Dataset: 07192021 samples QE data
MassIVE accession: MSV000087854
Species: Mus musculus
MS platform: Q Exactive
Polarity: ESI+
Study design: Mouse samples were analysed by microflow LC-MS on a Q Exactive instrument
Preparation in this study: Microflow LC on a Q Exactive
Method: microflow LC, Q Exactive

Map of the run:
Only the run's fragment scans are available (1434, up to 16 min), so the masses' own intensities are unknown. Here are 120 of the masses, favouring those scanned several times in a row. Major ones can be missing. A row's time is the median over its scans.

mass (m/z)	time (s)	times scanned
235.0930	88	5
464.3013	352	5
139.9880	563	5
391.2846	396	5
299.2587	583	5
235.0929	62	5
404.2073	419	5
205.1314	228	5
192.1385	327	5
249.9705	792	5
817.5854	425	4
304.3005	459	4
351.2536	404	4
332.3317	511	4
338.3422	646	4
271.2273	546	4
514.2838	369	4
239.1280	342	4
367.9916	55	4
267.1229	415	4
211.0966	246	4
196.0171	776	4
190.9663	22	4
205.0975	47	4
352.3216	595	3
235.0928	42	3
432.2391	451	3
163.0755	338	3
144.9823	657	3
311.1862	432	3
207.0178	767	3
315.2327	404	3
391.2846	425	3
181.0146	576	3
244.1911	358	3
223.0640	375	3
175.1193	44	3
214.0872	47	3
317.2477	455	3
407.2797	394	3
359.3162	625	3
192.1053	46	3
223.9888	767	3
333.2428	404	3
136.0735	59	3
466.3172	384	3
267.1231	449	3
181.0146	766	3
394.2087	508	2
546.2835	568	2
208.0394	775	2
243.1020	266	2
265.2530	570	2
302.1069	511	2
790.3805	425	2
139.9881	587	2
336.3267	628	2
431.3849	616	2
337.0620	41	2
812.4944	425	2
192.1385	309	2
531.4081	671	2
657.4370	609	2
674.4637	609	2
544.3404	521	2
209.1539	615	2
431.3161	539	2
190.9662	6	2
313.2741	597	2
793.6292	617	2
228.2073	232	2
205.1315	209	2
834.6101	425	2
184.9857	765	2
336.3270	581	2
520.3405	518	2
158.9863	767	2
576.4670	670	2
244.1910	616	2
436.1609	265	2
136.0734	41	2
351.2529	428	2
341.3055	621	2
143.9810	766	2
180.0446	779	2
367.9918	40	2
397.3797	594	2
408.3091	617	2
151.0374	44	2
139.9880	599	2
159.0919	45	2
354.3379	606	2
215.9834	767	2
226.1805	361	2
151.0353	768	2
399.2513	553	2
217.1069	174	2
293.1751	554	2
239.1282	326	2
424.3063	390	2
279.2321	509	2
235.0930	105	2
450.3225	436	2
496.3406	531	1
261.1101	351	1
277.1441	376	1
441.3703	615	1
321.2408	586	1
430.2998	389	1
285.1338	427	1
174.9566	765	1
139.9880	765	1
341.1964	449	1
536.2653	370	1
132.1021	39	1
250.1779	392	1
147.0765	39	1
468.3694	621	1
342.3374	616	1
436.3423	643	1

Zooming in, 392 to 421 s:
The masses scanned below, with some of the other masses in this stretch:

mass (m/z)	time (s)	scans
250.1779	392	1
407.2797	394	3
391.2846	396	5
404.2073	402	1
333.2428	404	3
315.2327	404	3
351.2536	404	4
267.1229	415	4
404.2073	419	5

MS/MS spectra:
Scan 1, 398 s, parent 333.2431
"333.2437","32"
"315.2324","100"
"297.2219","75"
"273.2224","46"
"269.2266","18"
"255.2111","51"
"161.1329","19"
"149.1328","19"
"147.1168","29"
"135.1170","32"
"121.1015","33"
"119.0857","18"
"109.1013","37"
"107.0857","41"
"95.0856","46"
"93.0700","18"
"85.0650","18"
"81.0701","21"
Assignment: Ion formula C21H33O3+; adduct and structure open.
Peaks:
- m/z 81.0701 C6H9+
- m/z 85.0650 C5H9O+
- m/z 93.0700 C7H9+
- m/z 95.0856 C7H11+
- m/z 107.0857 C8H11+
- m/z 109.1013 C8H13+
- m/z 119.0857 C9H11+
- m/z 121.1015 C9H13+
- m/z 135.1170 C10H15+
- m/z 147.1168 C11H15+
- m/z 149.1328 C11H17+
- m/z 161.1329 C12H17+
- m/z 255.2111 C19H27+
- m/z 269.2266 C20H29+
- m/z 273.2224 C19H29O+
- m/z 297.2219 C21H29O+
- m/z 315.2324 C21H31O2+
- m/z 333.2437 C21H33O3+ (precursor)

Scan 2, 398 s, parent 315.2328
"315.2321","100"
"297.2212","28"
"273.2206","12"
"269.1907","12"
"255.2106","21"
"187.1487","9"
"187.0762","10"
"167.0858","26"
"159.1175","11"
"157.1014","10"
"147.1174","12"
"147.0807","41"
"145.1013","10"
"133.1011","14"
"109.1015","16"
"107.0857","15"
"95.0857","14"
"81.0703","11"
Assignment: Ion formula C21H31O2+; adduct and structure open. Likely class: Steroids and steroid derivatives.
Peaks:
- m/z 81.0703 C6H9+
- m/z 95.0857 C7H11+
- m/z 107.0857 C8H11+
- m/z 109.1015 C8H13+
- m/z 133.1011 C10H13+
- m/z 145.1013 C11H13+
- m/z 147.0807 C10H11O+
- m/z 147.1174 C11H15+
- m/z 157.1014 C12H13+
- m/z 159.1175 C12H15+
- m/z 167.0858 C13H11+
- m/z 187.0762 C12H11O2+
- m/z 187.1487 C14H19+
- m/z 255.2106 C19H27+
- m/z 269.1907 C19H25O+
- m/z 297.2212 C21H29O+
- m/z 315.2321 C21H31O2+ (precursor)

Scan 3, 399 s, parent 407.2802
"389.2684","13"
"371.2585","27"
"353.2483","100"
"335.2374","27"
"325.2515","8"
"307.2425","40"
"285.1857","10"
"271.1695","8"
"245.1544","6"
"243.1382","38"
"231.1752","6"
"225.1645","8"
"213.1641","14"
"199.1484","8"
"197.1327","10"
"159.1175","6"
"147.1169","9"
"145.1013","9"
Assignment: Level 2: 3-alpha-7-beta-12-keto | C24H38O5 | [M+H]+ | CC(CCC(=O)O)C1CCC2C3C(O)CC4CC(O)CCC4(C)C3CC(=O)C12C No standard was run, so an isomer is possible.
Peaks:
- m/z 145.1013 C11H13+
- m/z 147.1169 C11H15+
- m/z 159.1175 C12H15+
- m/z 197.1327 C15H17+
- m/z 199.1484 C15H19+
- m/z 213.1641 C16H21+
- m/z 231.1752 C16H23O+
- m/z 245.1544 C16H21O2+
- m/z 307.2425 C23H31+
- m/z 335.2374 C24H31O+
- m/z 353.2483 C24H33O2+
- m/z 371.2585 C24H35O3+
- m/z 389.2684 C24H37O4+

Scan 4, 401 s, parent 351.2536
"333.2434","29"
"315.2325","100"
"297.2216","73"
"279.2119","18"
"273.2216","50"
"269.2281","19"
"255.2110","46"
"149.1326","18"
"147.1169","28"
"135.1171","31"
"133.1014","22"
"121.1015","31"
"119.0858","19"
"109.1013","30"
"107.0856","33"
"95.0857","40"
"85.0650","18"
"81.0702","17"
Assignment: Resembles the [M+H-H2O]+ spectrum of aphidicolin (CC1(CO)C(O)CCC2(C)C1CCC1CC3CC12CCC3(O)CO, m/z 321.2424); the precursor differs by +CH2O. Ion formula C21H35O4+. The formula is firmer than the structure.
Peaks:
- m/z 81.0702 C6H9+
- m/z 95.0857 C7H11+
- m/z 107.0856 C8H11+
- m/z 109.1013 C8H13+
- m/z 119.0858 C9H11+
- m/z 121.1015 C9H13+
- m/z 133.1014 C10H13+
- m/z 135.1171 C10H15+
- m/z 147.1169 C11H15+
- m/z 149.1326 C11H17+
- m/z 255.2110 C19H27+
- m/z 273.2216 C19H29O+
- m/z 297.2216 C21H29O+
- m/z 315.2325 C21H31O2+
- m/z 333.2434 C21H33O3+

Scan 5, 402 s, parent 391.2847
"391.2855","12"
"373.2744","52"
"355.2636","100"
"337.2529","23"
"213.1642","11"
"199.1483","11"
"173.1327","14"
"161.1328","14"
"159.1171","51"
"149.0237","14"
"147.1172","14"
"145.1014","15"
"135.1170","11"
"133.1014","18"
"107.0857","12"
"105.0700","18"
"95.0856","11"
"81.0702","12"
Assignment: Likely formula C24H38O4 ([M+H]+, ion C24H39O4+).
Chance of each structure for C24H38O4 [M+H]+:
- CC(CCC(=O)O)C1CCC2C3CC(=O)C4CC(O)CCC4(C)C3CCC12C: 0.09
- 3beta,7beta-Dihydroxychol-5-en-24-oic Acid, CC(CCC(=O)O)C1CCC2C3C(O)C=C4CC(O)CCC4(C)C3CCC12C: 0.05
- not listed: 0.86
Peaks:
- m/z 81.0702 C6H9+
- m/z 95.0856 C7H11+
- m/z 105.0700 C8H9+
- m/z 107.0857 C8H11+
- m/z 133.1014 C10H13+
- m/z 135.1170 C10H15+
- m/z 145.1014 C11H13+
- m/z 147.1172 C11H15+
- m/z 149.0237 C8H5O3+
- m/z 159.1171 C12H15+
- m/z 161.1328 C12H17+
- m/z 173.1327 C13H17+
- m/z 199.1483 C15H19+
- m/z 213.1642 C16H21+
- m/z 337.2529 C24H33O+
- m/z 355.2636 C24H35O2+
- m/z 373.2744 C24H37O3+
- m/z 391.2855 C24H39O4+ (precursor)

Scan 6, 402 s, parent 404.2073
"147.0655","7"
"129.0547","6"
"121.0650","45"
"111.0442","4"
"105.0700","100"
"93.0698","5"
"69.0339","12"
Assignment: Likely formula C22H26O6 ([M+NH4]+, ion C22H30NO6+).
Chance of each structure for C22H26O6 [M+NH4]+:
- Cc1ccc(C2OC3COC(c4ccc(C)cc4)OC3C(C(O)CO)O2)cc1: 0.47
- Cc1ccc(C2OCC(C(O)C(O)C3COC(c4ccc(C)cc4)O3)O2)cc1: 0.09
- Cc1ccccc1C1OC2COC(c3ccccc3C)OC2C(C(O)CO)O1: 0.04
- Cc1ccc(C2OCC(C3OC(c4ccc(C)cc4)OC3C(O)CO)O2)cc1: 0.03
- not listed: 0.37
Peaks:
- m/z 69.0339 C4H5O+
- m/z 93.0698 C7H9+
- m/z 105.0700 C8H9+
- m/z 111.0442 C6H7O2+
- m/z 121.0650 C8H9O+
- m/z 129.0547 C6H9O3+
- m/z 147.0655 C6H11O4+

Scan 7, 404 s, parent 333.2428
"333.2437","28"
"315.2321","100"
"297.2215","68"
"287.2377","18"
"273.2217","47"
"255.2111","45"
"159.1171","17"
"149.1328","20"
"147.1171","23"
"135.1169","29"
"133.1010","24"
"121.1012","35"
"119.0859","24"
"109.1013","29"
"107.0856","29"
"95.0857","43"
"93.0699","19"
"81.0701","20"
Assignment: Ion formula C21H33O3+; adduct and structure open.
Peaks:
- m/z 81.0701 C6H9+
- m/z 93.0699 C7H9+
- m/z 95.0857 C7H11+
- m/z 107.0856 C8H11+
- m/z 109.1013 C8H13+
- m/z 119.0859 C9H11+
- m/z 121.1012 C9H13+
- m/z 133.1010 C10H13+
- m/z 135.1169 C10H15+
- m/z 147.1171 C11H15+
- m/z 149.1328 C11H17+
- m/z 159.1171 C12H15+
- m/z 255.2111 C19H27+
- m/z 273.2217 C19H29O+
- m/z 287.2377 C20H31O+
- m/z 297.2215 C21H29O+
- m/z 315.2321 C21H31O2+
- m/z 333.2437 C21H33O3+ (precursor)

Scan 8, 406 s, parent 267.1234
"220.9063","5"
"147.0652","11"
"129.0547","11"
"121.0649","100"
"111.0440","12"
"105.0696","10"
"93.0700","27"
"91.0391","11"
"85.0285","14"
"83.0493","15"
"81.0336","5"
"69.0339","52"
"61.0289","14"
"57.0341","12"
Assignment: Ion formula C14H19O5+; adduct and structure open.
Chance of each structure for C14H20O6 [M+H-H2O]+:
- Cc1ccc(C2OC(CO)C(O)C(C(O)CO)O2)cc1: 0.06
- Cc1ccc(C2OCC(O)C(C(O)C(O)CO)O2)cc1: 0.06
- not listed: 0.88
Peaks:
- m/z 57.0341 C3H5O+
- m/z 61.0289 C2H5O2+
- m/z 69.0339 C4H5O+
- m/z 81.0336 C5H5O+
- m/z 83.0493 C5H7O+
- m/z 85.0285 C4H5O2+
- m/z 91.0391 C3H7O3+
- m/z 93.0700 C7H9+
- m/z 105.0696 C8H9+
- m/z 111.0440 C6H7O2+
- m/z 121.0649 C8H9O+
- m/z 129.0547 C6H9O3+
- m/z 147.0652 C6H11O4+

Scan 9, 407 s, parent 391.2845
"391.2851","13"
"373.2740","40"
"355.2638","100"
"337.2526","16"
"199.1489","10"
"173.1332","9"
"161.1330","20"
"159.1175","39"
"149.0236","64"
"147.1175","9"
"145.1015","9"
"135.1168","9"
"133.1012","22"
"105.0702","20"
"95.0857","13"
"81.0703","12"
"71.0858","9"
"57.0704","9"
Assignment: Ion formula C24H39O4+; adduct and structure open.
Peaks:
- m/z 57.0704 C4H9+
- m/z 71.0858 C5H11+
- m/z 81.0703 C6H9+
- m/z 95.0857 C7H11+
- m/z 105.0702 C8H9+
- m/z 133.1012 C10H13+
- m/z 135.1168 C10H15+
- m/z 145.1015 C11H13+
- m/z 147.1175 C11H15+
- m/z 149.0236 C8H5O3+
- m/z 159.1175 C12H15+
- m/z 161.1330 C12H17+
- m/z 173.1332 C13H17+
- m/z 199.1489 C15H19+
- m/z 337.2526 C24H33O+
- m/z 355.2638 C24H35O2+
- m/z 373.2740 C24H37O3+
- m/z 391.2851 C24H39O4+ (precursor)

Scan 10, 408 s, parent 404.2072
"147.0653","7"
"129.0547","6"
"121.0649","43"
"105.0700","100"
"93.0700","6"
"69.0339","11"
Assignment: Likely formula C22H26O6 ([M+NH4]+, ion C22H30NO6+).
Chance of each structure for C22H26O6 [M+NH4]+:
- Cc1ccc(C2OC3COC(c4ccc(C)cc4)OC3C(C(O)CO)O2)cc1: 0.47
- Cc1ccc(C2OCC(C(O)C(O)C3COC(c4ccc(C)cc4)O3)O2)cc1: 0.09
- Cc1ccccc1C1OC2COC(c3ccccc3C)OC2C(C(O)CO)O1: 0.04
- Cc1ccc(C2OCC(C3OC(c4ccc(C)cc4)OC3C(O)CO)O2)cc1: 0.03
- not listed: 0.37
Peaks:
- m/z 69.0339 C4H5O+
- m/z 93.0700 C7H9+
- m/z 105.0700 C8H9+
- m/z 121.0649 C8H9O+
- m/z 129.0547 C6H9O3+
- m/z 147.0653 C6H11O4+

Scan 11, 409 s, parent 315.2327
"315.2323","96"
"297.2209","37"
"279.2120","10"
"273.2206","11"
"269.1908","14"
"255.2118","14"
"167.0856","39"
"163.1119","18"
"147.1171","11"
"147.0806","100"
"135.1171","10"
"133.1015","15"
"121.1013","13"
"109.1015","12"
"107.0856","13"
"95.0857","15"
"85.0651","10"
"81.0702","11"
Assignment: Ion formula C21H31O2+; adduct and structure open.
Peaks:
- m/z 81.0702 C6H9+
- m/z 85.0651 C5H9O+
- m/z 95.0857 C7H11+
- m/z 107.0856 C8H11+
- m/z 109.1015 C8H13+
- m/z 121.1013 C9H13+
- m/z 133.1015 C10H13+
- m/z 135.1171 C10H15+
- m/z 147.0806 C10H11O+
- m/z 147.1171 C11H15+
- m/z 163.1119 C11H15O+
- m/z 167.0856 C13H11+
- m/z 255.2118 C19H27+
- m/z 269.1908 C19H25O+
- m/z 279.2120 C21H27+
- m/z 297.2209 C21H29O+
- m/z 315.2323 C21H31O2+ (precursor)

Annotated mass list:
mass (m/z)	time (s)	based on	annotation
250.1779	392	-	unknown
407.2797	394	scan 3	putatively 3-alpha-7-beta-12-keto, C24H38O5 [M+H]+
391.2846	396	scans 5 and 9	probably C24H38O4 [M+H]+
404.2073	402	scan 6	probably C22H26O6 [M+NH4]+
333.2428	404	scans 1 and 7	C21H33O3+
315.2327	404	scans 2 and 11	C21H31O2+
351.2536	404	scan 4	C21H35O4+
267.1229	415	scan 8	C14H19O5+
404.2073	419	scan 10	probably C22H26O6 [M+NH4]+